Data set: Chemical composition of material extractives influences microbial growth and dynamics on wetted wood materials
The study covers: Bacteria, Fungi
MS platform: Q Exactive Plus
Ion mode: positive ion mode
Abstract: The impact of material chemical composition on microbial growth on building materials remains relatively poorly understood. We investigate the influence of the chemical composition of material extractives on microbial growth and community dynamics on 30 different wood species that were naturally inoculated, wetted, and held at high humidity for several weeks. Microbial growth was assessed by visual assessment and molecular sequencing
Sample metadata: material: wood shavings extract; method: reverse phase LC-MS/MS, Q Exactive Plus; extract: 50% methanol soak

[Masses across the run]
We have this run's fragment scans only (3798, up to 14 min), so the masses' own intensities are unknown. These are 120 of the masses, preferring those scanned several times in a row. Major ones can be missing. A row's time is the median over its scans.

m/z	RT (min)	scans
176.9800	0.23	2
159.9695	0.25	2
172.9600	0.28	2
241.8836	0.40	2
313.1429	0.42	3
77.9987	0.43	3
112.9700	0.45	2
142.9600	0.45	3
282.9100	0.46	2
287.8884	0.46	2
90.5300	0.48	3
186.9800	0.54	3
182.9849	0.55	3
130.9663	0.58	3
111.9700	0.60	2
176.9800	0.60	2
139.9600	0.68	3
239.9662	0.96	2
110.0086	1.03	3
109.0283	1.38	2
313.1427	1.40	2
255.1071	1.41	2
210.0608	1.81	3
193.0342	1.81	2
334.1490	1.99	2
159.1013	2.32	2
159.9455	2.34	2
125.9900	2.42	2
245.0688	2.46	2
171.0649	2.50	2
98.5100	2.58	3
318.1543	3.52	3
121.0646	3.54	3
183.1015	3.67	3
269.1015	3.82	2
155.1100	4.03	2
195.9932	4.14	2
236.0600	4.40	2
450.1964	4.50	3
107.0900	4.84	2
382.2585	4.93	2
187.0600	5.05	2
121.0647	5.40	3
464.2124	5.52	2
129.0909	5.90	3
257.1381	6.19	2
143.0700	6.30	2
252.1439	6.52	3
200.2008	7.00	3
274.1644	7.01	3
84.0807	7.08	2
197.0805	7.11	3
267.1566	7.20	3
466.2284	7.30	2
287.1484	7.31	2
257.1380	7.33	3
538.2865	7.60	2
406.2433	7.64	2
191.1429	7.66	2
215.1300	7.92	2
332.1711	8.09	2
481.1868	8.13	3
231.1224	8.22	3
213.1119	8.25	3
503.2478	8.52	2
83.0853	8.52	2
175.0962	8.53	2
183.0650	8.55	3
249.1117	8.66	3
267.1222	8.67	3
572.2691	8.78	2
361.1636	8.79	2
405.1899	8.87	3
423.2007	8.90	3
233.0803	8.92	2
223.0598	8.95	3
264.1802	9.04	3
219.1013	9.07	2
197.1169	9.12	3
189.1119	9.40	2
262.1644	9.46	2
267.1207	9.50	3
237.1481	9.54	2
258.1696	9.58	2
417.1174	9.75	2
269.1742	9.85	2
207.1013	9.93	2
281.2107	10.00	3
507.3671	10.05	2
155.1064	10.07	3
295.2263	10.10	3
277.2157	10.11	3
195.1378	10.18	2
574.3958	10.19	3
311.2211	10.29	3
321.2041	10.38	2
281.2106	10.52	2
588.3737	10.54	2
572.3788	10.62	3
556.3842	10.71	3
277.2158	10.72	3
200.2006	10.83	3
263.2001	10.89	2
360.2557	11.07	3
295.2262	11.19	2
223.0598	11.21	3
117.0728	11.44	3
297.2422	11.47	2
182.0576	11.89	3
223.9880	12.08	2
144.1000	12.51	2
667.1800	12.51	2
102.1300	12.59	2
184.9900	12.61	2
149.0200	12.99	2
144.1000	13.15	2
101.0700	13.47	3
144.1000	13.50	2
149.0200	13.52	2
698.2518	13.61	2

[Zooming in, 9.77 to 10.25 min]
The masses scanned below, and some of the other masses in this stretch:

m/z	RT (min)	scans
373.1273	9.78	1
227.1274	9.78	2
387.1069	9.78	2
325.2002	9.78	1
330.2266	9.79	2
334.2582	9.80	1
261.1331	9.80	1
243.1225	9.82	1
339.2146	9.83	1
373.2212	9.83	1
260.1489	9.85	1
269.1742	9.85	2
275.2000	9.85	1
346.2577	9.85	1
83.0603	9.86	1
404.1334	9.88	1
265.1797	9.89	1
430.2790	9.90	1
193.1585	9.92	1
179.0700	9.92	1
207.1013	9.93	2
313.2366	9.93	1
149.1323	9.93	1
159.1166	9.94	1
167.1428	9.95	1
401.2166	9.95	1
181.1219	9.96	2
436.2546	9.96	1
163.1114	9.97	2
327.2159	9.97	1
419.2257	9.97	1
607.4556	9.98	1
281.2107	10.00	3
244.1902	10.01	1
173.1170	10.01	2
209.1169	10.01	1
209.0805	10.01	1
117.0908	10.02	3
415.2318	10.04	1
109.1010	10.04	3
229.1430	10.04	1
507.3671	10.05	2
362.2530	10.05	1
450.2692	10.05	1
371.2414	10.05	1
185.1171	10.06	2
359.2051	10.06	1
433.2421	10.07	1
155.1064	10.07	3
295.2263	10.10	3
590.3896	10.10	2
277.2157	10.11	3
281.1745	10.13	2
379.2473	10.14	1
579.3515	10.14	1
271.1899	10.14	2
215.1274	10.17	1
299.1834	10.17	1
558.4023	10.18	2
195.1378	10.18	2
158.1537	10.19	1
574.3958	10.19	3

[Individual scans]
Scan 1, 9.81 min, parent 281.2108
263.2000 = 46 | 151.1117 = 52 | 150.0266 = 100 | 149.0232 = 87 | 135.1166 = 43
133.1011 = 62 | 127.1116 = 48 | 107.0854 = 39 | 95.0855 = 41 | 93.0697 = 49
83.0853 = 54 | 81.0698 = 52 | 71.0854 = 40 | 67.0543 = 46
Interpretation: C17H29O3+; most likely C17H28O3 as [M+H]+. No structure assigned. Estimated probability 0.84.
Peaks:
67.0543 C5H7+
71.0854 C5H11+
81.0698 C6H9+
83.0853 C6H11+
93.0697 C7H9+
95.0855 C7H11+
107.0854 C8H11+
127.1116 C8H15O+
133.1011 C10H13+
135.1166 C10H15+
151.1117 C10H15O+
263.2000 C17H27O2+

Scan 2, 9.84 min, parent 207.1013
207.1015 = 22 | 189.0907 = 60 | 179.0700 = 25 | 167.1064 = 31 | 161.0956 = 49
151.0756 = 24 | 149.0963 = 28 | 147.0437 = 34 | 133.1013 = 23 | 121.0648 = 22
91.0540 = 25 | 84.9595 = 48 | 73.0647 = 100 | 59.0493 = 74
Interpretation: Ion formula C12H15O3+; adduct and structure open. Estimated probability 0.99.
Peaks:
59.0493 C3H7O+
73.0647 C4H9O+
91.0540 C7H7+
121.0648 C8H9O+
133.1013 C10H13+
147.0437 C9H7O2+
149.0963 C10H13O+
151.0756 C9H11O2+
161.0956 C11H13O+
179.0700 C10H11O3+
189.0907 C12H13O2+
207.1015 C12H15O3+ precursor

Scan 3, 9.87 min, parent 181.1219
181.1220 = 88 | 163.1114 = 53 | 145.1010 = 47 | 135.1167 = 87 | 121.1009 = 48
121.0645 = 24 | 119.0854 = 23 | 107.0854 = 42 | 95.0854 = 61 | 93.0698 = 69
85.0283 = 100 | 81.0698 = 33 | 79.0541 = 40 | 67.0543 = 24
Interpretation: Ion formula C11H17O2+; adduct and structure open. Estimated probability 1.00.
Peaks:
67.0543 C5H7+
79.0541 C6H7+
81.0698 C6H9+
85.0283 C4H5O2+
93.0698 C7H9+
95.0854 C7H11+
107.0854 C8H11+
119.0854 C9H11+
121.0645 C8H9O+
121.1009 C9H13+
135.1167 C10H15+
145.1010 C11H13+
163.1114 C11H15O+
181.1220 C11H17O2+ precursor

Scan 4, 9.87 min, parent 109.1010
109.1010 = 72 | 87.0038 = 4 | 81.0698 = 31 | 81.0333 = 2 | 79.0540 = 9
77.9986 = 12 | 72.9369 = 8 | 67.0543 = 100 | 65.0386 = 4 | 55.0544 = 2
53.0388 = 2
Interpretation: Ion formula C8H13+; adduct and structure open. Estimated probability 1.00.
Peaks:
67.0543 C5H7+
79.0540 C6H7+
81.0698 C6H9+
109.1010 C8H13+ precursor

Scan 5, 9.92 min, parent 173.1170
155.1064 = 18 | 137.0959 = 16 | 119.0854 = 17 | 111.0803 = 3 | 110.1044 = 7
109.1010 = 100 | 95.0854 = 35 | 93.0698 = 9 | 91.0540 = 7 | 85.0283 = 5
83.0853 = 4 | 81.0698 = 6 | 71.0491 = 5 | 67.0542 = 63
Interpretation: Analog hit: FA 9:2 | [M+H]+ | delta +18.0106 | +H2O. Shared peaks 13, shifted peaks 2. That gives C9H17O3+. Most simply water added: a hydrated form, or a less dehydrated ion of the same compound, position undetermined. The formula is firmer than the structure.
Peaks:
67.0542 C5H7+
71.0491 C4H7O+
81.0698 C6H9+
83.0853 C6H11+
91.0540 C7H7+
93.0698 C7H9+
95.0854 C7H11+
109.1010 C8H13+
111.0803 C7H11O+
119.0854 C9H11+
137.0959 C9H13O+
155.1064 C9H15O2+

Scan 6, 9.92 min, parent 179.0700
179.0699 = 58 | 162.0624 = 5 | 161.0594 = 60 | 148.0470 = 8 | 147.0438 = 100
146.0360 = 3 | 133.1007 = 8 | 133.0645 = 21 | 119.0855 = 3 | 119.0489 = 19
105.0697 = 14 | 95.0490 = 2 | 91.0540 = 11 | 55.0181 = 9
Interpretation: Level 2: Coniferyl aldehyde | C10H10O3 | [M+H]+ | COc1cc(C=CC=O)ccc1O Regioisomers cannot be ruled out by MS2.
Peaks:
55.0181 C3H3O+
91.0540 C7H7+ benzyl/tropylium
95.0490 C6H7O+
105.0697 C8H9+
119.0489 C8H7O+
133.0645 C9H9O+
147.0438 C9H7O2+ coumaroyl acylium
161.0594 C10H9O2+
179.0699 C10H11O3+ precursor

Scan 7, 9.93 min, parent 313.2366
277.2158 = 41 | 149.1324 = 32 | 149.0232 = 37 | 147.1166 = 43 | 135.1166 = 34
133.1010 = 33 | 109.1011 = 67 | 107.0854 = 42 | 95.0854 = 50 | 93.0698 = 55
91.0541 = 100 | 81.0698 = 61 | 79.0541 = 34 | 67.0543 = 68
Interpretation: Ion formula C18H33O4+; adduct and structure open. Estimated probability 1.00.
Peaks:
67.0543 C5H7+
79.0541 C6H7+
81.0698 C6H9+
91.0541 C7H7+
93.0698 C7H9+
95.0854 C7H11+
107.0854 C8H11+
109.1011 C8H13+
133.1010 C10H13+
135.1166 C10H15+
147.1166 C11H15+
149.1324 C11H17+
277.2158 C18H29O2+

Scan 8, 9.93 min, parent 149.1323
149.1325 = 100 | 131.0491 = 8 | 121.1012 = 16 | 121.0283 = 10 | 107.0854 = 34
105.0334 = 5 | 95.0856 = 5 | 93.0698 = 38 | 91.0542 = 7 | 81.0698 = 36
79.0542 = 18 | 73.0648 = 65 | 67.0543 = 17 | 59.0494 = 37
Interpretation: Ion formula C11H17+; adduct and structure open. Estimated probability 1.00.
Ranked candidates for C11H18O [M+H-H2O]+:
Nopol, CC1(C)C2CC=C(CCO)C1C2: 12%
3-[(1S)-4-methylcyclohex-3-en-1-yl]but-2-en-1-ol, CC1=CCC(C(C)=CCO)CC1: 5%
none of these: 83%
Peaks:
67.0543 C5H7+
79.0542 C6H7+
81.0698 C6H9+
91.0542 C7H7+
93.0698 C7H9+
95.0856 C7H11+
107.0854 C8H11+
121.1012 C9H13+
149.1325 C11H17+ precursor

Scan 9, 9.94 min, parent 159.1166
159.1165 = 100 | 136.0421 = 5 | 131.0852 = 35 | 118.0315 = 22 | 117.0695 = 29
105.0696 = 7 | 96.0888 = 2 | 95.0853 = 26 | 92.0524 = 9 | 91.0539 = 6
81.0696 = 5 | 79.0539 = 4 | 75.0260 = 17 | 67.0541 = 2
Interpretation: Tentative composition C12H15+. May be an in-source fragment. Estimated probability 0.76.
Peaks:
67.0541 C5H7+
79.0539 C6H7+
81.0696 C6H9+
91.0539 C7H7+
95.0853 C7H11+
105.0696 C8H9+
117.0695 C9H9+
131.0852 C10H11+
159.1165 C12H15+ precursor

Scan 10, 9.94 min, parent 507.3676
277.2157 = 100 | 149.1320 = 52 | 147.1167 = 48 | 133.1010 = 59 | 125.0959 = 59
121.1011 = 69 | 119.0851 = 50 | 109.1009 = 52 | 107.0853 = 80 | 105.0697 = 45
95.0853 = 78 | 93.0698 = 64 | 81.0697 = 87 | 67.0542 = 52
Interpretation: Ion formula C30H51O6+; adduct and structure open. Estimated probability 0.98.
Peaks:
67.0542 C5H7+
81.0697 C6H9+
93.0698 C7H9+
95.0853 C7H11+
105.0697 C8H9+
107.0853 C8H11+
109.1009 C8H13+
119.0851 C9H11+
121.1011 C9H13+
125.0959 C8H13O+
133.1010 C10H13+
147.1167 C11H15+
149.1320 C11H17+
277.2157 C18H29O2+

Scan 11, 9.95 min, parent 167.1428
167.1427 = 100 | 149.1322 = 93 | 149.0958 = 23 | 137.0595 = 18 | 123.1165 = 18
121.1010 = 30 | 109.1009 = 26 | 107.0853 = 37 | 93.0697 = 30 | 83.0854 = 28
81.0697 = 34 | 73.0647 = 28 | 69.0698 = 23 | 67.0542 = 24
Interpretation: Ion formula C11H19O+; adduct and structure open. Estimated probability 1.00.
Peaks:
67.0542 C5H7+
69.0698 C5H9+
73.0647 C4H9O+
81.0697 C6H9+
83.0854 C6H11+
93.0697 C7H9+
107.0853 C8H11+
109.1009 C8H13+
121.1010 C9H13+
123.1165 C9H15+
149.1322 C11H17+
167.1427 C11H19O+ precursor

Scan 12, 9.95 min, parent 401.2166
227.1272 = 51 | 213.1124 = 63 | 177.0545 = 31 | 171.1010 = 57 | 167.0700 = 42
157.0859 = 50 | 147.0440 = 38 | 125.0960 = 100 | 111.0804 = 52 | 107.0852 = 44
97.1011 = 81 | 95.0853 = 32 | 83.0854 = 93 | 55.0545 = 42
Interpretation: Ion formula C20H33O8+; adduct and structure open. Estimated probability 0.96.
Peaks:
55.0545 C4H7+
83.0854 C6H11+
95.0853 C7H11+
97.1011 C7H13+
107.0852 C8H11+
111.0804 C7H11O+
125.0960 C8H13O+
147.0440 C9H7O2+
157.0859 C8H13O3+
167.0700 C9H11O3+
171.1010 C9H15O3+
177.0545 C10H9O3+
213.1124 C11H17O4+
227.1272 C12H19O4+

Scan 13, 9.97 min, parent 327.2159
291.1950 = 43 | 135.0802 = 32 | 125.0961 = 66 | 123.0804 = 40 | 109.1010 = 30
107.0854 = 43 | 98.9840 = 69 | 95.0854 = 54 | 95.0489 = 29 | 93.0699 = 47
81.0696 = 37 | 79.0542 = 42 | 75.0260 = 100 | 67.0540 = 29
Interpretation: Tentative composition C18H31O5+. Estimated probability 0.85.
Peaks:
67.0540 C5H7+
79.0542 C6H7+
81.0696 C6H9+
93.0699 C7H9+
95.0489 C6H7O+
95.0854 C7H11+
107.0854 C8H11+
109.1010 C8H13+
123.0804 C8H11O+
125.0961 C8H13O+
135.0802 C9H11O+
291.1950 C18H27O3+

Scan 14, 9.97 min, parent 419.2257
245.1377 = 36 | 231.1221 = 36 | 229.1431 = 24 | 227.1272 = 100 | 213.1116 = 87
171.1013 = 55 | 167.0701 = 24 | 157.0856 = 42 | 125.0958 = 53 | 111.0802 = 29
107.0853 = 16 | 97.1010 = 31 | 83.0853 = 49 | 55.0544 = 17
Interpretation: Tentative composition C20H35O9+.
Peaks:
55.0544 C4H7+
83.0853 C6H11+
97.1010 C7H13+
107.0853 C8H11+
111.0802 C7H11O+
125.0958 C8H13O+
157.0856 C8H13O3+
167.0701 C9H11O3+
171.1013 C9H15O3+
213.1116 C11H17O4+
227.1272 C12H19O4+
229.1431 C12H21O4+
231.1221 C11H19O5+
245.1377 C12H21O5+

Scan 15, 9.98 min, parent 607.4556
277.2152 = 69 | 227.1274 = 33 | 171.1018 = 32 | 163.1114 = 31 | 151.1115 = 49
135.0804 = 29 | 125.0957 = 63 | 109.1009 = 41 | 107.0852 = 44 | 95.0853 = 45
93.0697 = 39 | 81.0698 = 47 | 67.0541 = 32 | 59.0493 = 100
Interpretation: Tentative composition C36H63O7+. Estimated probability 0.63.
Ranked candidates for C36H62O7 [M+H]+:
Irpexan, CC(C)=CCCC(C)=CCCC(C)=CCCC(OC1OC(CO)C(O)C(O)C1O)C(C)(O)CCC=C(C)CCC=C(C)C: 7%
CCCCCCCCCC=CCCC(O)C1CCC(C(O)CCCCCC(=O)CCCCC2CC(CC(C)=O)C(=O)O2)O1: 4%
none of these: 89%
Peaks:
59.0493 C3H7O+
67.0541 C5H7+
81.0698 C6H9+
93.0697 C7H9+
95.0853 C7H11+
107.0852 C8H11+
109.1009 C8H13+
125.0957 C8H13O+
135.0804 C9H11O+
151.1115 C10H15O+
163.1114 C11H15O+
171.1018 C9H15O3+
227.1274 C12H19O4+
277.2152 C18H29O2+

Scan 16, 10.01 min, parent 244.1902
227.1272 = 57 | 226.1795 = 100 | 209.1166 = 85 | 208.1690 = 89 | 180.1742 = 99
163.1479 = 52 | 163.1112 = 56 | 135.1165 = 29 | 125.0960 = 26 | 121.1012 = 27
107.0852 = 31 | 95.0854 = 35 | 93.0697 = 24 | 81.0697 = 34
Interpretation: C13H26NO3+; most likely C13H25NO3 as [M+H]+. No structure assigned. Estimated probability 0.91. Likely class: Fatty Acyls.
Ranked candidates for C13H25NO3 [M+H]+:
13-amino-13-oxotridecanoic acid, NC(=O)CCCCCCCCCCCC(=O)O (in silico): 21%
none of these: 79%
Peaks:
81.0697 C6H9+
93.0697 C7H9+
95.0854 C7H11+
107.0852 C8H11+
121.1012 C9H13+
125.0960 C8H13O+
135.1165 C10H15+
163.1112 C11H15O+
163.1479 C12H19+
180.1742 C12H22N+
208.1690 C13H22NO+
226.1795 C13H24NO2+

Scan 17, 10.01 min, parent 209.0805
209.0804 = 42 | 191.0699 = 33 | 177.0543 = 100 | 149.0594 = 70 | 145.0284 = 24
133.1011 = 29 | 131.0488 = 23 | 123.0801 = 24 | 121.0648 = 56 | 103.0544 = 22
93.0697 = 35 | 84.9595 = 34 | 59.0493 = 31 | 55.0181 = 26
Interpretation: Ion formula C11H13O4+; adduct and structure open. Estimated probability 1.00.
Peaks:
55.0181 C3H3O+
59.0493 C3H7O+
93.0697 C7H9+
103.0544 C8H7+
121.0648 C8H9O+
123.0801 C8H11O+
131.0488 C9H7O+
145.0284 C9H5O2+
149.0594 C9H9O2+
177.0543 C10H9O3+
191.0699 C11H11O3+
209.0804 C11H13O4+ precursor

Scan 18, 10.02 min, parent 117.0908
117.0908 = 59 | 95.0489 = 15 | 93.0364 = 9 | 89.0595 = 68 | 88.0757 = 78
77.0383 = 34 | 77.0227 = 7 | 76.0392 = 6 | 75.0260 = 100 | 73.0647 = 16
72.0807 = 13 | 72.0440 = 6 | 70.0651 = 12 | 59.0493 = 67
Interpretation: The ion at 59.0493 would be the monomer if this is a proton-bound dimer. Precursor loses C2H4 to 89.0595. Small ions: 89.0595 C4H9O2+, 88.0757 C4H10NO+, 73.0647 C4H9O+, 72.0807 C4H10N+, 72.0440 C3H6NO+, 70.0651 C4H8N+, 59.0493 C3H7O+.

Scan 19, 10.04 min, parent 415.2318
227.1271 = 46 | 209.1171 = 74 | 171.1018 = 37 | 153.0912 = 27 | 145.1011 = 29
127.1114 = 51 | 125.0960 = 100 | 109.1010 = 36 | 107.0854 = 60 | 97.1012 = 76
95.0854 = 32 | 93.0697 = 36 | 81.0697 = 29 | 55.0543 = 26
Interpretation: C21H35O8+; most likely C21H34O8 as [M+H]+. No structure assigned. Estimated probability 0.72.
Peaks:
55.0543 C4H7+
81.0697 C6H9+
93.0697 C7H9+
95.0854 C7H11+
97.1012 C7H13+
107.0854 C8H11+
109.1010 C8H13+
125.0960 C8H13O+
127.1114 C8H15O+
145.1011 C11H13+
153.0912 C9H13O2+
171.1018 C9H15O3+
209.1171 C12H17O3+
227.1271 C12H19O4+

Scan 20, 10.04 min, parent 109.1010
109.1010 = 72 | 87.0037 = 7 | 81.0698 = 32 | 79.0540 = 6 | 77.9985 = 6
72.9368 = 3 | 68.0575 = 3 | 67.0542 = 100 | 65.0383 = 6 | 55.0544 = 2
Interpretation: Ion formula C8H13+; adduct and structure open. Estimated probability 1.00.
Peaks:
65.0383 C5H5+
67.0542 C5H7+
79.0540 C6H7+
81.0698 C6H9+
109.1010 C8H13+ precursor

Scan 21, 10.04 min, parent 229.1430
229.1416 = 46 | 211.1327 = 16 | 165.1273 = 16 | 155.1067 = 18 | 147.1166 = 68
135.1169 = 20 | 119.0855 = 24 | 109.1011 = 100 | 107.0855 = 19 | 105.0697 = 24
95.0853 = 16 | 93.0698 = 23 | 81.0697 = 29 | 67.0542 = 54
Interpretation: Level 3: related to the [M+H]+ ion of Dodecanedioic acid, O=C(O)CCCCCCCCCCC(=O)O, with -H2 (-2.0157 Da). 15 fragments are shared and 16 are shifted. Likely C12H20O4, observed as [M+H]+. The link is tentative.
Peaks:
67.0542 C5H7+
81.0697 C6H9+
93.0698 C7H9+
95.0853 C7H11+
105.0697 C8H9+
107.0855 C8H11+
109.1011 C8H13+
119.0855 C9H11+
135.1169 C10H15+
147.1166 C11H15+
165.1273 C11H17O+
211.1327 C12H19O3+
229.1416 C12H21O4+ precursor

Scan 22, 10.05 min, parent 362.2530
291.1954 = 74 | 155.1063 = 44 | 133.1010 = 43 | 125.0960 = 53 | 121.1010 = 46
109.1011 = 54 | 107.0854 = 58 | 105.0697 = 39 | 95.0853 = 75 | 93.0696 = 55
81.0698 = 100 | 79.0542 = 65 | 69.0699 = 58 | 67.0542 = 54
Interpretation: C18H36NO6+; most likely C18H32O6 as [M+NH4]+. No structure assigned. Estimated probability 0.95.
Ranked candidates for C18H32O6 [M+NH4]+:
delta14-10-PhytoF, CCC(O)C=CC1OC(C(O)CCCCCCCC(=O)O)CC1O: 12%
delta14-9-PhytoF, CCC(O)C=CC(O)C1CC(O)C(CCCCCCCC(=O)O)O1: 6%
FA 18:2+4O, CCC(O)C1CC(O)C(C=CC(O)CCCCCCCC(=O)O)O1: 6%
delta10-13-PhytoF, CCC1OC(C(O)C=CC(O)CCCCCCCC(=O)O)CC1O: 5%
none of these: 71%
Peaks:
67.0542 C5H7+
69.0699 C5H9+
79.0542 C6H7+
81.0698 C6H9+
93.0696 C7H9+
95.0853 C7H11+
105.0697 C8H9+
107.0854 C8H11+
109.1011 C8H13+
121.1010 C9H13+
125.0960 C8H13O+
133.1010 C10H13+
155.1063 C9H15O2+
291.1954 C18H27O3+

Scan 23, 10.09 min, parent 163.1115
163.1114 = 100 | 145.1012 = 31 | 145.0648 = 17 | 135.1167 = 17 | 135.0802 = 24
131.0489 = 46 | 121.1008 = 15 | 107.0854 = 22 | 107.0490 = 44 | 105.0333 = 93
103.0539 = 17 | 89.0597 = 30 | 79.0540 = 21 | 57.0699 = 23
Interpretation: Ion formula C11H15O+; adduct and structure open. Estimated probability 1.00.
Ranked candidates for C11H16O2 [M+H-H2O]+:
Dihydroactinidiolide, CC1(C)CCCC2(C)OC(=O)C=C12: 4%
3-hydroxy-3,7-dimethyl-2,3a,4,7a-tetrahydro-1H-inden-5-one, CC1=CC(=O)CC2C1CCC2(C)O: 4%
CCC(O)C=CC=CC=CC(C)=O (in silico): 3%
none of these: 89%
Peaks:
57.0699 C4H9+
79.0540 C6H7+
103.0539 C8H7+
105.0333 C7H5O+
107.0490 C7H7O+
107.0854 C8H11+
121.1008 C9H13+
135.0802 C9H11O+
135.1167 C10H15+
145.1012 C11H13+
163.1114 C11H15O+ precursor

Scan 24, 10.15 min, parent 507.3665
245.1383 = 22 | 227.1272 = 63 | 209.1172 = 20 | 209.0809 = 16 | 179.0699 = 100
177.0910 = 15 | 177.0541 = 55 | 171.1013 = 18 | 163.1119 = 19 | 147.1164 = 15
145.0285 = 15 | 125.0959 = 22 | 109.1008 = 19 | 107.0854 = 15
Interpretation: Small ions: 171.1013 C9H15O3+, 163.1119 C11H15O+, 147.1164 C11H15+, 125.0959 C8H13O+, 109.1008 C8H13+, 107.0854 C8H11+.

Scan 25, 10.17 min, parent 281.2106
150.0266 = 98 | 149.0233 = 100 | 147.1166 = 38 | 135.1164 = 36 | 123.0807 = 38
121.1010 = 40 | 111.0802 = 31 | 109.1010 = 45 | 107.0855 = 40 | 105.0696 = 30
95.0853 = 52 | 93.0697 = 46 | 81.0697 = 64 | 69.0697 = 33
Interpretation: Ion formula C17H29O3+; adduct and structure open. Estimated probability 1.00.
Peaks:
69.0697 C5H9+
81.0697 C6H9+
93.0697 C7H9+
95.0853 C7H11+
105.0696 C8H9+
107.0855 C8H11+
109.1010 C8H13+
111.0802 C7H11O+
121.1010 C9H13+
123.0807 C8H11O+
135.1164 C10H15+
147.1166 C11H15+

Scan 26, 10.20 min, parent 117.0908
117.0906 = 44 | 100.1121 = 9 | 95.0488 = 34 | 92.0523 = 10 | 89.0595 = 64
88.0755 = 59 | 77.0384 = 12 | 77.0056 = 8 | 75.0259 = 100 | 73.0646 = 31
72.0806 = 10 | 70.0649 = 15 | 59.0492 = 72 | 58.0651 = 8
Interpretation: The ion at 59.0492 would be the monomer if this is a proton-bound dimer. Precursor loses C2H4 to 89.0595. Small ions: 89.0595 C4H9O2+, 88.0755 C4H10NO+, 73.0646 C4H9O+, 72.0806 C4H10N+, 70.0649 C4H8N+, 59.0492 C3H7O+, 58.0651 C3H8N+.

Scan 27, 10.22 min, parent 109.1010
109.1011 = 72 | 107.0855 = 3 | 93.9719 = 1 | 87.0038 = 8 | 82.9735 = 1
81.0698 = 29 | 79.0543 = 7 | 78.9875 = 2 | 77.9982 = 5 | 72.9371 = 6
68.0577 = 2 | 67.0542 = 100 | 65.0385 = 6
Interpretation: Ion formula C8H13+; adduct and structure open. Estimated probability 1.00.
Peaks:
65.0385 C5H5+
67.0542 C5H7+
79.0543 C6H7+
81.0698 C6H9+
109.1011 C8H13+ precursor

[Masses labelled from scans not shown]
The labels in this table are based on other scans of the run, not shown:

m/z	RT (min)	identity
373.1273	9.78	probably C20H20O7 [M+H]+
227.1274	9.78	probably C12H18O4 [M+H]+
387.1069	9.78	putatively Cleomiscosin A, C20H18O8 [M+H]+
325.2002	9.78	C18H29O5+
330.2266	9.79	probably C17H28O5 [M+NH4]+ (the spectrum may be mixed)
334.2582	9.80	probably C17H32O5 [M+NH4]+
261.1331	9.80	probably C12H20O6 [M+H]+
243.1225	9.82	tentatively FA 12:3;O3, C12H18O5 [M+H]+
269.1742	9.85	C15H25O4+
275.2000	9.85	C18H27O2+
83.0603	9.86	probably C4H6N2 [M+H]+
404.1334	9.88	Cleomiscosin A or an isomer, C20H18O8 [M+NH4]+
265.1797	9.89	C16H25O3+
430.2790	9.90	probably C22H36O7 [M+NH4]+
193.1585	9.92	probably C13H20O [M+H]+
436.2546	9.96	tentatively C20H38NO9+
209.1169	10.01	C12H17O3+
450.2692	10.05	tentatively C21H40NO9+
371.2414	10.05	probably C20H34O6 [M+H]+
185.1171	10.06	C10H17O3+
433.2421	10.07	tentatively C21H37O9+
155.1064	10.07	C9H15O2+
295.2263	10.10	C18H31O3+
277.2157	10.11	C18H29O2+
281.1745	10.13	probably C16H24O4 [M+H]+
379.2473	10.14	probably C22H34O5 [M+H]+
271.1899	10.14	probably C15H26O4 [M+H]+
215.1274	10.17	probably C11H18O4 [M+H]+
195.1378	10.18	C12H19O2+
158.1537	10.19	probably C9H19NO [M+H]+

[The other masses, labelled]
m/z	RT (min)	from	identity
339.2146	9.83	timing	probably [M+Na]+ of the molecule that gives 334.2582 (C17H32O5)
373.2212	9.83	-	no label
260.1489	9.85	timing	probably [M+NH4]+ of the molecule that gives 243.1225 (tentatively FA 12:3;O3)
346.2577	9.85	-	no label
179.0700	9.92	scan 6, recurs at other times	putatively Coniferyl aldehyde, C10H10O3 [M+H]+ (perhaps background, or a peak's tail)
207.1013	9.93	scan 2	C12H15O3+
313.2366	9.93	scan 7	C18H33O4+
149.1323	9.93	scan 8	C11H17+
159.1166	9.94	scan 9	tentatively C12H15+
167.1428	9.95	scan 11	C11H19O+
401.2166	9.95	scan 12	C20H33O8+
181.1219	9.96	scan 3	C11H17O2+
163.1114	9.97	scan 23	C11H15O+
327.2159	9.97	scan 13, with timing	probably [M+H-H2O]+ of the molecule that gives 362.2530 (C18H32O6)
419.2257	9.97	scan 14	tentatively C20H35O9+
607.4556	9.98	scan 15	tentatively C36H63O7+
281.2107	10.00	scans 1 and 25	probably C17H28O3 [M+H]+
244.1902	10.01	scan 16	probably C13H25NO3 [M+H]+
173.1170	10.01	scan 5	C9H17O3+
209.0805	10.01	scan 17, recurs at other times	C11H13O4+ (perhaps background, or a peak's tail)
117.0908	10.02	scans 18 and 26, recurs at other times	no label (perhaps background, or a peak's tail)
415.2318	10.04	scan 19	probably C21H34O8 [M+H]+
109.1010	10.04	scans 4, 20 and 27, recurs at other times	C8H13+ (perhaps background, or a peak's tail)
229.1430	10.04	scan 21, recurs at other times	probably C12H20O4 [M+H]+ (perhaps background, or a peak's tail)
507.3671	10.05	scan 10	C30H51O6+
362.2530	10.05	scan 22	probably C18H32O6 [M+NH4]+
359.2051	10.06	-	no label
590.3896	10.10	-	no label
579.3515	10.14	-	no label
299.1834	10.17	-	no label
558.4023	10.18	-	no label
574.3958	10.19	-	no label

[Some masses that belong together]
- At 9.80 min, 2 masses probably come from one molecule, C17H32O5: 334.2582 [M+NH4]+ and 339.2146 [M+Na]+.
- At 9.82 min, 2 masses probably come from one molecule, tentatively FA 12:3;O3 (C12H18O5): 243.1225 [M+H]+ and 260.1489 [M+NH4]+.
- At 10.05 min, 2 masses probably come from one molecule, C18H32O6: 362.2530 [M+NH4]+ and 327.2159 [M+H-H2O]+.